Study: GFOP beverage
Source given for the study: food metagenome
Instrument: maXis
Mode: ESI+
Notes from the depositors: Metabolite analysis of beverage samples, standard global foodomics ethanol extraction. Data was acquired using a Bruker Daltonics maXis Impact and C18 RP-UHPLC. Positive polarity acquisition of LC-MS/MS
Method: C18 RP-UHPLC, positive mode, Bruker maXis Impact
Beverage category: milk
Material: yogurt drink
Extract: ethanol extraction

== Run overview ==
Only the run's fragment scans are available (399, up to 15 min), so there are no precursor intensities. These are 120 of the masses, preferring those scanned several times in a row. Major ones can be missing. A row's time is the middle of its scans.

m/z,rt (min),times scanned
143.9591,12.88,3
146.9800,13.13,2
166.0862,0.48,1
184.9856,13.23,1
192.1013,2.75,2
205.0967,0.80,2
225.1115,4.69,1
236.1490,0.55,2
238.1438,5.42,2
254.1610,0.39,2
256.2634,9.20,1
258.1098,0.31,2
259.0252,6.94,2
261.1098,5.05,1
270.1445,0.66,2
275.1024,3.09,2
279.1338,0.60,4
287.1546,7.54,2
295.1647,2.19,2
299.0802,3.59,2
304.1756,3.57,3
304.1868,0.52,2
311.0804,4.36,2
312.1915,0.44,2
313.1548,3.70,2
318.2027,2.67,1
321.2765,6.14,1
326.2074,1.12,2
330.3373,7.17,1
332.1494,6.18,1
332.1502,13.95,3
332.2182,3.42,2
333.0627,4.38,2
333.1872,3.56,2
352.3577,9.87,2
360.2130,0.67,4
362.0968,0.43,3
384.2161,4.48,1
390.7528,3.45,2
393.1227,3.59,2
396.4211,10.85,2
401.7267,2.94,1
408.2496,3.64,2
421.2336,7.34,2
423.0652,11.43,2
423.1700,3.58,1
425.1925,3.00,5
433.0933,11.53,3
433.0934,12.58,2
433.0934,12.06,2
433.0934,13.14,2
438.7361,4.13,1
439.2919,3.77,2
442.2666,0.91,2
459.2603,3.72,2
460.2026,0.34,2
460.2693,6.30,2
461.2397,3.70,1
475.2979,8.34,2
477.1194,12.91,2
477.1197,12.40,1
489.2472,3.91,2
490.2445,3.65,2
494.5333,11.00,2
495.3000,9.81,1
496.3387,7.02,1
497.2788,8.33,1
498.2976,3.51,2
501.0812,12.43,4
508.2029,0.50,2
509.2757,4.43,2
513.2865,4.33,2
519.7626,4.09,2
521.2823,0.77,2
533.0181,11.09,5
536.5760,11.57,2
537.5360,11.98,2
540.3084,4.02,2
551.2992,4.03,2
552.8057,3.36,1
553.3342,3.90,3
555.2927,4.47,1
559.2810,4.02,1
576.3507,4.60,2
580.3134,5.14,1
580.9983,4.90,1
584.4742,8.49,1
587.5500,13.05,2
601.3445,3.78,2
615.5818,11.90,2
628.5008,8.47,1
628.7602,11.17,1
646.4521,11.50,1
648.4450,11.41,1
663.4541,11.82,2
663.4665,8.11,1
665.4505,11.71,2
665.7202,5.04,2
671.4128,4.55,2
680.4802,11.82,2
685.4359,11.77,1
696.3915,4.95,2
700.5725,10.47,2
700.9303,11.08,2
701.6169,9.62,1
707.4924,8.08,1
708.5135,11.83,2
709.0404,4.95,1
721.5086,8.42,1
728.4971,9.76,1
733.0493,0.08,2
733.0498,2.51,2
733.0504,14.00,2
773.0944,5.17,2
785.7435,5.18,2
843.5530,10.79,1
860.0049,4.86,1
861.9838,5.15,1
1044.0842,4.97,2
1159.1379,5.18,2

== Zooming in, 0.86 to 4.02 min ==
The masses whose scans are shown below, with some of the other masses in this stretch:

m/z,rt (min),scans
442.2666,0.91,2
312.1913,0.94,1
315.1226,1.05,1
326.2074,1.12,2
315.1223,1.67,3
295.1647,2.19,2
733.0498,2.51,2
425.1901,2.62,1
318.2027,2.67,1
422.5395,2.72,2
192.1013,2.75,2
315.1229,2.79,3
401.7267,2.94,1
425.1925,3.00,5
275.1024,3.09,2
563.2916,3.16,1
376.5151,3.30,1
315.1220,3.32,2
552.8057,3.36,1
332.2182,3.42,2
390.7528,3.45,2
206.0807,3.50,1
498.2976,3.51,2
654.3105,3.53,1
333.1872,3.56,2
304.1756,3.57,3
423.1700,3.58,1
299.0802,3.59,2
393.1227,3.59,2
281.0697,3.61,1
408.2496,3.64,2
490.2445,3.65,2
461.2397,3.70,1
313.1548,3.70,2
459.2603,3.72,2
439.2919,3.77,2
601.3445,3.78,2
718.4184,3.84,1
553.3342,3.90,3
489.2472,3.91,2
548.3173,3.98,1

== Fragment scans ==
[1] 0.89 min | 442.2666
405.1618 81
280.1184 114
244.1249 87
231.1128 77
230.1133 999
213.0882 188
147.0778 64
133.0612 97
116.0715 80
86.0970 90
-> C20H36N5O6+; most likely C20H35N5O6 as [M+H]+. No structure assigned. Estimated probability 0.94.
Fragment ions:
- m/z 280.1184 C14H18NO5+
- m/z 244.1249 C5H18N5O6+
- m/z 231.1128 C13H15N2O2+
- m/z 230.1133 C9H16N3O4+
- m/z 213.0882 C12H11N3O+•
- m/z 133.0612 C4H9N2O3+
- m/z 86.0970 C5H12N+
Possible structures for C20H35N5O6 [M+H]+ (probability):
- CCC(C)C(N)C(=O)NC(C(=O)N1CCCC1C(=O)NC(CC(N)=O)C(=O)O)C(C)C (in silico), p=0.10
- CC(C)CC(N)C(=O)NC(C(=O)N1CCCC1C(=O)NC(CC(N)=O)C(=O)O)C(C)C (in silico), p=0.07
- other, p=0.83

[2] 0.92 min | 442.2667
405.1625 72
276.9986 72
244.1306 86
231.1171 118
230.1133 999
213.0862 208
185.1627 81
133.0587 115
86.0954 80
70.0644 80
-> C20H36N5O6+; most likely C20H35N5O6 as [M+H]+. No structure assigned. Estimated probability 0.96.
Fragment ions:
- m/z 230.1133 C9H16N3O4+
- m/z 213.0862 C9H13N2O4+
- m/z 86.0954 C5H12N+
- m/z 70.0644 C4H8N+
Possible structures for C20H35N5O6 [M+H]+ (probability):
- CCC(C)C(N)C(=O)NC(C(=O)N1CCCC1C(=O)NC(CC(N)=O)C(=O)O)C(C)C (in silico), p=0.10
- CC(C)CC(N)C(=O)NC(C(=O)N1CCCC1C(=O)NC(CC(N)=O)C(=O)O)C(C)C (in silico), p=0.07
- other, p=0.83

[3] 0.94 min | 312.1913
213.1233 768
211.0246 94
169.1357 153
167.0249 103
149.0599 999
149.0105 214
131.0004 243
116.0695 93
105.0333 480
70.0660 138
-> [M+H]+ of C15H25N3O4; probably Val-pro-pro, CC(C)C(N)C(=O)N1CCCC1C(=O)N1CCCC1C(=O)O or a near isomer. Estimated probability 0.76.
Fragment ions:
- m/z 213.1233 C10H17N2O3+
- m/z 149.0599 C9H9O2+
- m/z 116.0695 C5H10NO2+
- m/z 105.0333 C7H5O+

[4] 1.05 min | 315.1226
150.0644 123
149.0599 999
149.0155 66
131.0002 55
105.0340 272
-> [M+H]+ of C18H18O5: Diethylene glycol dibenzoate, O=C(OCCOCCOC(=O)c1ccccc1)c1ccccc1, or an isomer much like it. Estimated probability 0.94.
Fragment ions:
- m/z 149.0599 C9H9O2+
- m/z 105.0340 C7H5O+
Possible structures for C18H18O5 [M+H]+ (probability):
- Diethylene glycol dibenzoate, O=C(OCCOCCOC(=O)c1ccccc1)c1ccccc1, p=0.41
- other, p=0.59

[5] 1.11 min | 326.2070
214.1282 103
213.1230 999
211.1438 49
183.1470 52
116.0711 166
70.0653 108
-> Tentatively Ile-Pro-Pro, CCC(C)C(N)C(=O)N1CCCC1C(=O)N1CCCC1C(=O)O or a related isomer (C16H27N3O4, [M+H]+). Estimated probability 0.52.
Fragment ions:
- m/z 213.1230 C10H17N2O3+
- m/z 211.1438 C11H19N2O2+
- m/z 116.0711 C5H10NO2+
- m/z 70.0653 C4H8N+
Possible structures for C16H27N3O4 [M+H]+ (probability):
- Ile-Pro-Pro, CCC(C)C(N)C(=O)N1CCCC1C(=O)N1CCCC1C(=O)O, p=0.34
- Leu-Pro-Pro, CC(C)CC(N)C(=O)N1CCCC1C(=O)N1CCCC1C(=O)O, p=0.30
- other, p=0.36

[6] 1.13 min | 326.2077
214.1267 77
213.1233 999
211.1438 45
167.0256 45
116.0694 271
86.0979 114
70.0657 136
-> Tentatively Ile-Pro-Pro, CCC(C)C(N)C(=O)N1CCCC1C(=O)N1CCCC1C(=O)O or a related isomer (C16H27N3O4, [M+H]+). Estimated probability 0.52. Likely class: Polypeptides.
Fragment ions:
- m/z 213.1233 C10H17N2O3+
- m/z 211.1438 C11H19N2O2+
- m/z 116.0694 C5H10NO2+
- m/z 70.0657 C4H8N+
Possible structures for C16H27N3O4 [M+H]+ (probability):
- Ile-Pro-Pro, CCC(C)C(N)C(=O)N1CCCC1C(=O)N1CCCC1C(=O)O, p=0.34
- Leu-Pro-Pro, CC(C)CC(N)C(=O)N1CCCC1C(=O)N1CCCC1C(=O)O, p=0.30
- other, p=0.36

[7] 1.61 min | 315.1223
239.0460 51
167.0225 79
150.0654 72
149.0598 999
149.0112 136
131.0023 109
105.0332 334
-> [M+H]+ of C18H18O5: Diethylene glycol dibenzoate, O=C(OCCOCCOC(=O)c1ccccc1)c1ccccc1, or an isomer much like it. Estimated probability 0.94.
Fragment ions:
- m/z 149.0598 C9H9O2+
- m/z 105.0332 C7H5O+
Possible structures for C18H18O5 [M+H]+ (probability):
- Diethylene glycol dibenzoate, O=C(OCCOCCOC(=O)c1ccccc1)c1ccccc1, p=0.41
- other, p=0.59

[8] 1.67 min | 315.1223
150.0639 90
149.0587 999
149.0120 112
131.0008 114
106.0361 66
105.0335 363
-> [M+H]+ of C18H18O5: Diethylene glycol dibenzoate, O=C(OCCOCCOC(=O)c1ccccc1)c1ccccc1, or an isomer much like it. Estimated probability 0.94.
Fragment ions:
- m/z 149.0587 C9H9O2+
- m/z 105.0335 C7H5O+
Possible structures for C18H18O5 [M+H]+ (probability):
- Diethylene glycol dibenzoate, O=C(OCCOCCOC(=O)c1ccccc1)c1ccccc1, p=0.41
- other, p=0.59

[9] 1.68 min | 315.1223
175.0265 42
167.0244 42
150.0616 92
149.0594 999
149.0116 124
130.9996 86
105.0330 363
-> [M+H]+ of C18H18O5: Diethylene glycol dibenzoate, O=C(OCCOCCOC(=O)c1ccccc1)c1ccccc1, or an isomer much like it. Estimated probability 0.94.
Fragment ions:
- m/z 149.0594 C9H9O2+
- m/z 105.0330 C7H5O+
Possible structures for C18H18O5 [M+H]+ (probability):
- Diethylene glycol dibenzoate, O=C(OCCOCCOC(=O)c1ccccc1)c1ccccc1, p=0.41
- other, p=0.59

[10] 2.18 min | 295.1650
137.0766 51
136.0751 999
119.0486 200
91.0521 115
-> [M+H]+ of C15H22N2O4: H-Tyr-Leu-OH, CC(C)CC(NC(=O)C(N)Cc1ccc(O)cc1)C(=O)O, or an isomer much like it. Estimated probability 0.95.
Fragment ions:
- m/z 136.0751 C8H10NO+
- m/z 119.0486 C8H7O+
Possible structures for C15H22N2O4 [M+H]+ (probability):
- H-Tyr-Leu-OH, CC(C)CC(NC(=O)C(N)Cc1ccc(O)cc1)C(=O)O, p=0.41
- H-Tyr-Ile-OH, CCC(C)C(NC(=O)C(N)Cc1ccc(O)cc1)C(=O)O, p=0.09
- other, p=0.50

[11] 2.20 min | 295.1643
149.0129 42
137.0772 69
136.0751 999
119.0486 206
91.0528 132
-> [M+H]+ of C15H22N2O4: H-Tyr-Leu-OH, CC(C)CC(NC(=O)C(N)Cc1ccc(O)cc1)C(=O)O, or an isomer much like it. Estimated probability 0.95.
Fragment ions:
- m/z 136.0751 C8H10NO+
- m/z 119.0486 C8H7O+
Possible structures for C15H22N2O4 [M+H]+ (probability):
- H-Tyr-Leu-OH, CC(C)CC(NC(=O)C(N)Cc1ccc(O)cc1)C(=O)O, p=0.41
- H-Tyr-Ile-OH, CCC(C)C(NC(=O)C(N)Cc1ccc(O)cc1)C(=O)O, p=0.09
- other, p=0.50

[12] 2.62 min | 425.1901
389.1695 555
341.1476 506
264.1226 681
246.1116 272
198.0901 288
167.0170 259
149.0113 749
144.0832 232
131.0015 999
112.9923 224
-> Neutral losses: 2 H2O to 389.1695. Formula: undetermined. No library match.

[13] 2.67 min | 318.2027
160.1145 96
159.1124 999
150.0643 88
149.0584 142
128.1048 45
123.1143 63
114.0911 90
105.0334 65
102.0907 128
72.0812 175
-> C14H28N3O5+; most likely C14H27N3O5 as [M+H]+. No structure assigned. Estimated probability 0.95.
Fragment ions:
- m/z 159.1124 C7H15N2O2+
- m/z 149.0584 C9H9O2+
- m/z 114.0911 C6H12NO+
- m/z 105.0334 C7H5O+
- m/z 102.0907 C5H12NO+
- m/z 72.0812 C4H10N+
Possible structures for C14H27N3O5 [M+H]+ (probability):
- Ser-Val-Leu, CC(C)CC(NC(=O)C(NC(=O)C(N)CO)C(C)C)C(=O)O, p=0.13
- Ser-Val-Ile, CCC(C)C(NC(=O)C(NC(=O)C(N)CO)C(C)C)C(=O)O, p=0.07
- other, p=0.80

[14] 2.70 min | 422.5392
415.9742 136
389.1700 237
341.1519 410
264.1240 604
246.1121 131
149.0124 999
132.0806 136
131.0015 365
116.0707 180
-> Fragments with one fitting formula: 132.0806 C9H10N+, 116.0707 C5H10NO2+. Formula: undetermined. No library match.

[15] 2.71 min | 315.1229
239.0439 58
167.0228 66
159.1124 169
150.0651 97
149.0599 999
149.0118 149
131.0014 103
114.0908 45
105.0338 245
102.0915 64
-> [M+H]+ of C18H18O5: Diethylene glycol dibenzoate, O=C(OCCOCCOC(=O)c1ccccc1)c1ccccc1, or an isomer much like it. Estimated probability 0.93.
Fragment ions:
- m/z 149.0599 C9H9O2+
- m/z 105.0338 C7H5O+
Possible structures for C18H18O5 [M+H]+ (probability):
- Diethylene glycol dibenzoate, O=C(OCCOCCOC(=O)c1ccccc1)c1ccccc1, p=0.41
- other, p=0.59

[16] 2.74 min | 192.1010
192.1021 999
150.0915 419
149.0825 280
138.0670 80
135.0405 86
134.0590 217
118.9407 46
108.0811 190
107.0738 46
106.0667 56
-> The ion is C11H14NO2+. Estimated probability 1.00.
Fragment ions:
- m/z 192.1021 C11H14NO2+ (precursor)
- m/z 150.0915 C9H12NO+
- m/z 149.0825 C9H11NO+•
- m/z 138.0670 C8H10O2+•
- m/z 134.0590 C8H8NO+
- m/z 108.0811 C7H10N+

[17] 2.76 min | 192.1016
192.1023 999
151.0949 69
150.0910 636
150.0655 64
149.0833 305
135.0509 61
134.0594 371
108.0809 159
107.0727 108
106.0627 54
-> The ion is C11H14NO2+. Estimated probability 1.00.
Fragment ions:
- m/z 192.1023 C11H14NO2+ (precursor)
- m/z 150.0910 C9H12NO+
- m/z 149.0833 C9H11NO+•
- m/z 134.0594 C8H8NO+
- m/z 108.0809 C7H10N+
- m/z 107.0727 C7H9N+•

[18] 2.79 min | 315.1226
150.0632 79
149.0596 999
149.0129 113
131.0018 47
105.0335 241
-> [M+H]+ of C18H18O5: Diethylene glycol dibenzoate, O=C(OCCOCCOC(=O)c1ccccc1)c1ccccc1, or an isomer much like it. Estimated probability 0.94.
Fragment ions:
- m/z 149.0596 C9H9O2+
- m/z 105.0335 C7H5O+
Possible structures for C18H18O5 [M+H]+ (probability):
- Diethylene glycol dibenzoate, O=C(OCCOCCOC(=O)c1ccccc1)c1ccccc1, p=0.41
- other, p=0.59

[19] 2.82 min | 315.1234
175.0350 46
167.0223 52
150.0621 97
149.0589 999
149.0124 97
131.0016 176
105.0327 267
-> [M+H]+ of C18H18O5: Diethylene glycol dibenzoate, O=C(OCCOCCOC(=O)c1ccccc1)c1ccccc1, or an isomer much like it. Estimated probability 0.94.
Fragment ions:
- m/z 149.0589 C9H9O2+
- m/z 105.0327 C7H5O+
Possible structures for C18H18O5 [M+H]+ (probability):
- Diethylene glycol dibenzoate, O=C(OCCOCCOC(=O)c1ccccc1)c1ccccc1, p=0.41
- other, p=0.59

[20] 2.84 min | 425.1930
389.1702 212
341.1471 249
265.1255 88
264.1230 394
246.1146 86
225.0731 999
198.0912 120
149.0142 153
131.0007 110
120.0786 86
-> Best ion formula, uncertain: C20H29N2O8+. A better scan would help confirm this.

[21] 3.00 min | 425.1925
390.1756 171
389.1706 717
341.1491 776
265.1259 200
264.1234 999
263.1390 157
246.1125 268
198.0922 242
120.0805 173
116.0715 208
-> C20H29N2O8+; most likely C20H28N2O8 as [M+H]+. No structure assigned. Estimated probability 0.98. Likely class: Carboxylic acids and derivatives.
Fragment ions:
- m/z 389.1706 C20H25N2O6+
- m/z 341.1491 C19H21N2O4+
- m/z 264.1234 C14H18NO4+
- m/z 263.1390 C14H19N2O3+
- m/z 246.1125 C14H16NO3+
- m/z 120.0805 C8H10N+
Possible structures for C20H28N2O8 [M+H]+ (probability):
- O=C(CNC(Cc1ccccc1)C(=O)N1CCCC1C(=O)O)C(O)C(O)C(O)CO (in silico), p=0.19
- O=C(O)C1CCCN1C(=O)C(Cc1ccccc1)NCC1(O)OC(CO)C(O)C1O (in silico), p=0.04
- other, p=0.77

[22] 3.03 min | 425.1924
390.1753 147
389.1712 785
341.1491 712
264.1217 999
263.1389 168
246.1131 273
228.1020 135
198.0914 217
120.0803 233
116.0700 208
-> C20H29N2O8+; most likely C20H28N2O8 as [M+H]+. No structure assigned. Estimated probability 0.99.
Fragment ions:
- m/z 389.1712 C20H25N2O6+
- m/z 341.1491 C19H21N2O4+
- m/z 264.1217 C14H18NO4+
- m/z 263.1389 C14H19N2O3+
- m/z 246.1131 C14H16NO3+
- m/z 228.1020 C14H14NO2+
- m/z 198.0914 C13H12NO+
- m/z 120.0803 C8H10N+
- m/z 116.0700 C5H10NO2+
Possible structures for C20H28N2O8 [M+H]+ (probability):
- O=C(CNC(Cc1ccccc1)C(=O)N1CCCC1C(=O)O)C(O)C(O)C(O)CO (in silico), p=0.19
- O=C(O)C1CCCN1C(=O)C(Cc1ccccc1)NCC1(O)OC(CO)C(O)C1O (in silico), p=0.04
- other, p=0.77

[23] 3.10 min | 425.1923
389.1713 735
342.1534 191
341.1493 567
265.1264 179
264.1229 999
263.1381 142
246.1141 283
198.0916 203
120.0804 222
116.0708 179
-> C20H29N2O8+; most likely C20H28N2O8 as [M+H]+. No structure assigned. Estimated probability 0.99. Likely class: Carboxylic acids and derivatives.
Fragment ions:
- m/z 389.1713 C20H25N2O6+
- m/z 341.1493 C19H21N2O4+
- m/z 264.1229 C14H18NO4+
- m/z 263.1381 C14H19N2O3+
- m/z 246.1141 C17H14N2+•
- m/z 198.0916 C13H12NO+
- m/z 120.0804 C8H10N+
- m/z 116.0708 C5H10NO2+
Possible structures for C20H28N2O8 [M+H]+ (probability):
- O=C(CNC(Cc1ccccc1)C(=O)N1CCCC1C(=O)O)C(O)C(O)C(O)CO (in silico), p=0.19
- O=C(O)C1CCCN1C(=O)C(Cc1ccccc1)NCC1(O)OC(CO)C(O)C1O (in silico), p=0.04
- other, p=0.77

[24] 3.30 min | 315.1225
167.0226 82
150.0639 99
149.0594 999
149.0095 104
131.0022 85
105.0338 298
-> [M+H]+ of C18H18O5: Diethylene glycol dibenzoate, O=C(OCCOCCOC(=O)c1ccccc1)c1ccccc1, or an isomer much like it. Estimated probability 0.94.
Fragment ions:
- m/z 149.0594 C9H9O2+
- m/z 105.0338 C7H5O+
Possible structures for C18H18O5 [M+H]+ (probability):
- Diethylene glycol dibenzoate, O=C(OCCOCCOC(=O)c1ccccc1)c1ccccc1, p=0.41
- other, p=0.59

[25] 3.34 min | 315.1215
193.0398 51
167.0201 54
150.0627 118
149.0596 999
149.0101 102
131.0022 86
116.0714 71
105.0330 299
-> [M+H]+ of C18H18O5: Diethylene glycol dibenzoate, O=C(OCCOCCOC(=O)c1ccccc1)c1ccccc1, or an isomer much like it. Estimated probability 0.94.
Fragment ions:
- m/z 149.0596 C9H9O2+
- m/z 105.0330 C7H5O+
Possible structures for C18H18O5 [M+H]+ (probability):
- Diethylene glycol dibenzoate, O=C(OCCOCCOC(=O)c1ccccc1)c1ccccc1, p=0.41
- other, p=0.59

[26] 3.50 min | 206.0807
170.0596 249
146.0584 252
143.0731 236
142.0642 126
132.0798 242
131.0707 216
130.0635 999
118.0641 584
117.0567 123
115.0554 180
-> C11H11NO3, seen as [M+H]+. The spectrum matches Indolelactic acid, O=C(O)C(O)Cc1c[nH]c2ccccc12 (MSI level 2).
Fragment ions:
- m/z 170.0596 C11H8NO+
- m/z 143.0731 C10H9N+•
- m/z 142.0642 C10H8N+
- m/z 132.0798 C9H10N+
- m/z 118.0641 C8H8N+
- m/z 117.0567 C8H7N+•

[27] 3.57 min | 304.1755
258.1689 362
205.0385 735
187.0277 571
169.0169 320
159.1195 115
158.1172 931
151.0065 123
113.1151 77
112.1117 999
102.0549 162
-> Best ion formula, uncertain: C14H26NO6+. A better scan would help confirm this. Estimated probability 0.69.
Fragment ions:
- m/z 258.1689 C13H24NO4+
- m/z 158.1172 C8H16NO2+
- m/z 112.1117 C7H14N+
- m/z 102.0549 C4H8NO2+

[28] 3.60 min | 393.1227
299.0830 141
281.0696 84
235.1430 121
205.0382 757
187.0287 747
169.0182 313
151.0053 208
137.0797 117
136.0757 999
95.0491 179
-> Ranked ion formulas (unconfirmed): C17H21N4O5S+, score 0.61. If right, neutral C17H20N4O5S, [M+H]+. If C17H21N4O5S+: assigned ions: 299.0830 C16H15N2O2S+, 281.0696 C11H13N4O3S+, 235.1430 C13H19N2O2+, 169.0182 C5H5N4OS+, 151.0053 C4H7O4S+, 136.0757 C8H10NO+, 95.0491 C6H7O+. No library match.

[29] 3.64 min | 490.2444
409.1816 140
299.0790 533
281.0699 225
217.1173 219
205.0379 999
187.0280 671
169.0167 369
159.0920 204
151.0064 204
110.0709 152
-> Formula: undetermined. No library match.

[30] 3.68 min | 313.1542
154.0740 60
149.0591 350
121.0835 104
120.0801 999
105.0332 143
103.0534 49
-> Tentatively Phe-Phe, NC(Cc1ccccc1)C(=O)NC(Cc1ccccc1)C(=O)O or a related isomer (C18H20N2O3, [M+H]+). Estimated probability 0.64.
Fragment ions:
- m/z 149.0591 C9H9O2+
- m/z 120.0801 C8H10N+
- m/z 105.0332 C7H5O+
- m/z 103.0534 C8H7+

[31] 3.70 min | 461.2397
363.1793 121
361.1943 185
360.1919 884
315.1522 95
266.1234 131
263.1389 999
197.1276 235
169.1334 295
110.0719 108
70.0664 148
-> C23H33N4O6+; most likely C23H32N4O6 as [M+H]+. No structure assigned. Estimated probability 0.77.
Fragment ions:
- m/z 360.1919 C19H26N3O4+
- m/z 263.1389 C14H19N2O3+
- m/z 197.1276 C10H17N2O2+
- m/z 169.1334 C9H17N2O+
Possible structures for C23H32N4O6 [M+H]+ (probability):
- CC(O)C(N)C(=O)N1CCCC1C(=O)N1CCCC1C(=O)NC(Cc1ccccc1)C(=O)O (in silico), p=0.12
- CC(=O)NCCCCC(NC=O)C(=O)N1CCCC1C(=O)NC(Cc1ccccc1)C(=O)O (in silico), p=0.03
- other, p=0.85

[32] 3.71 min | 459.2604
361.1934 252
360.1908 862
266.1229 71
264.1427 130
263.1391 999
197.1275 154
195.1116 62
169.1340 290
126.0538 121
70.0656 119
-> C24H35N4O5+; most likely C24H34N4O5 as [M+H]+. No structure assigned. Estimated probability 0.97.
Fragment ions:
- m/z 360.1908 C19H26N3O4+
- m/z 263.1391 C14H19N2O3+
- m/z 197.1275 C10H17N2O2+
- m/z 195.1116 C10H15N2O2+
- m/z 169.1340 C9H17N2O+
- m/z 126.0538 C6H8NO2+
- m/z 70.0656 C4H8N+
Possible structures for C24H34N4O5 [M+H]+ (probability):
- CC(C)C(N)C(=O)N1CCCC1C(=O)N1CCCC1C(=O)NC(Cc1ccccc1)C(=O)O (in silico), p=0.22
- other, p=0.78

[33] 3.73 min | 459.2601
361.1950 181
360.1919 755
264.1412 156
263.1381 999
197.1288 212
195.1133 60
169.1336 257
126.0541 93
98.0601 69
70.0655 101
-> C24H35N4O5+; most likely C24H34N4O5 as [M+H]+. No structure assigned. Estimated probability 0.99.
Fragment ions:
- m/z 360.1919 C19H26N3O4+
- m/z 263.1381 C14H19N2O3+
- m/z 197.1288 C10H17N2O2+
- m/z 195.1133 C10H15N2O2+
- m/z 169.1336 C9H17N2O+
- m/z 126.0541 C6H8NO2+
- m/z 98.0601 C5H8NO+
- m/z 70.0655 C4H8N+
Possible structures for C24H34N4O5 [M+H]+ (probability):
- CC(C)C(N)C(=O)N1CCCC1C(=O)N1CCCC1C(=O)NC(Cc1ccccc1)C(=O)O (in silico), p=0.22
- other, p=0.78

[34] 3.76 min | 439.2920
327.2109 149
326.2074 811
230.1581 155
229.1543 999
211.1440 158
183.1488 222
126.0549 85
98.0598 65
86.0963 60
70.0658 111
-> C22H39N4O5+; most likely C22H38N4O5 as [M+H]+. No structure assigned. Estimated probability 1.00.
Fragment ions:
- m/z 326.2074 C16H28N3O4+
- m/z 229.1543 C11H21N2O3+
- m/z 211.1440 C11H19N2O2+
- m/z 183.1488 C10H19N2O+
- m/z 126.0549 C6H8NO2+
- m/z 98.0598 C5H8NO+
- m/z 86.0963 C5H12N+
- m/z 70.0658 C4H8N+
Possible structures for C22H38N4O5 [M+H]+ (probability):
- CC(C)CC(N)C(=O)N1CCCC1C(=O)N1CCCC1C(=O)NC(CC(C)C)C(=O)O, p=0.13
- CCC(C)C(N)C(=O)N1CCCC1C(=O)N1CCCC1C(=O)NC(CC(C)C)C(=O)O (in silico), p=0.06
- CCC(C)C(N)C(=O)N1CCCC1C(=O)N1CCCC1C(=O)NC(C(=O)O)C(C)CC (in silico), p=0.05
- CCC(C)C(NC(=O)C1CCCN1C(=O)C1CCCN1C(=O)C(N)CC(C)C)C(=O)O (in silico), p=0.04
- other, p=0.72

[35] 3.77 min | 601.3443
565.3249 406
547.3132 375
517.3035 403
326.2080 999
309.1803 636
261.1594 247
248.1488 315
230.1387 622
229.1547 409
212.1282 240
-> C28H49N4O10+; most likely C28H48N4O10 as [M+H]+. No structure assigned. Estimated probability 0.71.
Fragment ions:
- m/z 565.3249 C28H45N4O8+
- m/z 547.3132 C28H43N4O7+
- m/z 517.3035 C27H41N4O6+
- m/z 309.1803 C16H25N2O4+
- m/z 261.1594 C15H21N2O2+
- m/z 248.1488 C11H22NO5+
- m/z 230.1387 C11H20NO4+
- m/z 229.1547 C11H21N2O3+
- m/z 212.1282 C11H18NO3+

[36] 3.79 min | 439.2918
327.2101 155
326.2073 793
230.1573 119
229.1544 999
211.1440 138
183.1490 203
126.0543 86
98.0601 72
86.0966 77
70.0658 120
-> C22H39N4O5+; most likely C22H38N4O5 as [M+H]+. No structure assigned. Estimated probability 1.00.
Fragment ions:
- m/z 326.2073 C16H28N3O4+
- m/z 229.1544 C11H21N2O3+
- m/z 211.1440 C11H19N2O2+
- m/z 183.1490 C10H19N2O+
- m/z 126.0543 C6H8NO2+
- m/z 98.0601 C5H8NO+
- m/z 86.0966 C5H12N+
- m/z 70.0658 C4H8N+
Possible structures for C22H38N4O5 [M+H]+ (probability):
- CC(C)CC(N)C(=O)N1CCCC1C(=O)N1CCCC1C(=O)NC(CC(C)C)C(=O)O, p=0.13
- CCC(C)C(N)C(=O)N1CCCC1C(=O)N1CCCC1C(=O)NC(CC(C)C)C(=O)O (in silico), p=0.06
- CCC(C)C(N)C(=O)N1CCCC1C(=O)N1CCCC1C(=O)NC(C(=O)O)C(C)CC (in silico), p=0.05
- CCC(C)C(NC(=O)C1CCCN1C(=O)C1CCCN1C(=O)C(N)CC(C)C)C(=O)O (in silico), p=0.04
- other, p=0.72

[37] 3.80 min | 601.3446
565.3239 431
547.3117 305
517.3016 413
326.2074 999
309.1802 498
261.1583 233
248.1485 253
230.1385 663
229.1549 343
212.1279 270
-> C28H49N4O10+; most likely C28H48N4O10 as [M+H]+. No structure assigned. Estimated probability 0.95.
Fragment ions:
- m/z 565.3239 C28H45N4O8+
- m/z 547.3117 C28H43N4O7+
- m/z 326.2074 C16H28N3O4+
- m/z 309.1802 C16H25N2O4+
- m/z 261.1583 C15H21N2O2+
- m/z 248.1485 C11H22NO5+
- m/z 230.1385 C11H20NO4+
- m/z 229.1549 C11H21N2O3+
- m/z 212.1279 C11H18NO3+

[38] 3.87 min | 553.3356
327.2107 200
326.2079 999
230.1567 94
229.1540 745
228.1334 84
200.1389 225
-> Tentatively CCC(C)C(NC(=O)C(N)CC(N)=O)C(=O)N1CCCC1C(=O)N1CCCC1C(=O)NC(CC(C)C)C(=O)O or a related isomer (C26H44N6O7, [M+H]+). Estimated probability 0.53.
Fragment ions:
- m/z 229.1540 C11H21N2O3+
- m/z 228.1334 C10H18N3O3+
- m/z 200.1389 C9H18N3O2+

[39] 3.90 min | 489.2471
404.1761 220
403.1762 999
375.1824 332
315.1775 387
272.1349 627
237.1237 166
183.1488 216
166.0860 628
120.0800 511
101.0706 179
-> Fragments with one fitting formula: 120.0800 C8H10N+, 101.0706 C4H9N2O+. Often a marker: 120.0800 (phenylalanine immonium); isomers are possible. Formula: undetermined. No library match.

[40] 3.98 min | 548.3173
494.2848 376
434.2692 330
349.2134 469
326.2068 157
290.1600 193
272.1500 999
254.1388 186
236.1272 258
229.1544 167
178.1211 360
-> Neutral losses: 3 H2O to 494.2848. Formula: undetermined. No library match.

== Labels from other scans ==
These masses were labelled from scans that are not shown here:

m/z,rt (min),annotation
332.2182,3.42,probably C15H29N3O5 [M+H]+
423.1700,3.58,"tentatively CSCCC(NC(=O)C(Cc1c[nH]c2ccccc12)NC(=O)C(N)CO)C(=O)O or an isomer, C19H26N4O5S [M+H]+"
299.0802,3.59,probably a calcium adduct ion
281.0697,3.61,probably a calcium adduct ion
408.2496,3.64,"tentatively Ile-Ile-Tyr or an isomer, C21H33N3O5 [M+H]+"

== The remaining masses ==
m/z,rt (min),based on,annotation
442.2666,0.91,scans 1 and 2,probably C20H35N5O6 [M+H]+
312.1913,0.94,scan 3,"likely Val-pro-pro or an isomer, C15H25N3O4 [M+H]+"
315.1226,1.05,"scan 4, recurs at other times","Diethylene glycol dibenzoate or an isomer, C18H18O5 [M+H]+, usually a lab contaminant (perhaps background, or a peak's tail)"
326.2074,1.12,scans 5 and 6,"tentatively Ile-Pro-Pro or an isomer, C16H27N3O4 [M+H]+"
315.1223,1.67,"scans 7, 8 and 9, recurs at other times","Diethylene glycol dibenzoate or an isomer, C18H18O5 [M+H]+, usually a lab contaminant (perhaps background, or a peak's tail)"
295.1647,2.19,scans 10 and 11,"H-Tyr-Leu-OH or an isomer, C15H22N2O4 [M+H]+"
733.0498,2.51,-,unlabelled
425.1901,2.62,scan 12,unlabelled
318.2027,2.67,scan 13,probably C14H27N3O5 [M+H]+
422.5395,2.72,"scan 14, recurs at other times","unlabelled (perhaps background, or a peak's tail)"
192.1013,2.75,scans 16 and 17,C11H14NO2+
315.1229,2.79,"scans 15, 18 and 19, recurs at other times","Diethylene glycol dibenzoate or an isomer, C18H18O5 [M+H]+, usually a lab contaminant (perhaps background, or a peak's tail)"
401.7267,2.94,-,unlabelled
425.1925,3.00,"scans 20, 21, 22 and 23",probably C20H28N2O8 [M+H]+
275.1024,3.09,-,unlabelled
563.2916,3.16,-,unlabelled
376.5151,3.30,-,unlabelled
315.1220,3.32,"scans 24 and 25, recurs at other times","Diethylene glycol dibenzoate or an isomer, C18H18O5 [M+H]+, usually a lab contaminant (perhaps background, or a peak's tail)"
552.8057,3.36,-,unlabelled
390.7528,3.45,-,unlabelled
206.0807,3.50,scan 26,"putatively Indolelactic acid, C11H11NO3 [M+H]+"
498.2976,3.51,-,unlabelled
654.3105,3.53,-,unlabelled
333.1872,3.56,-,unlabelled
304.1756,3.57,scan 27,tentatively C14H26NO6+
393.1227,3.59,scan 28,unlabelled
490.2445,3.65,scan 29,unlabelled
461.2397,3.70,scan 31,probably C23H32N4O6 [M+H]+
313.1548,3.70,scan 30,"tentatively Phe-Phe or an isomer, C18H20N2O3 [M+H]+"
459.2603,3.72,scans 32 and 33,probably C24H34N4O5 [M+H]+
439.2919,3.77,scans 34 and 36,probably C22H38N4O5 [M+H]+
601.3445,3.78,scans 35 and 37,probably C28H48N4O10 [M+H]+
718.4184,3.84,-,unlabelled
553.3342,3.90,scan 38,"tentatively CCC(C)C(NC(=O)C(N)CC(N)=O)C(=O)N1CCCC1C(=O)N1CCCC1C(=O)NC(CC(C)C)C(=O)O or an isomer, C26H44N6O7 [M+H]+"
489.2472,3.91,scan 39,unlabelled
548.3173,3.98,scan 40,unlabelled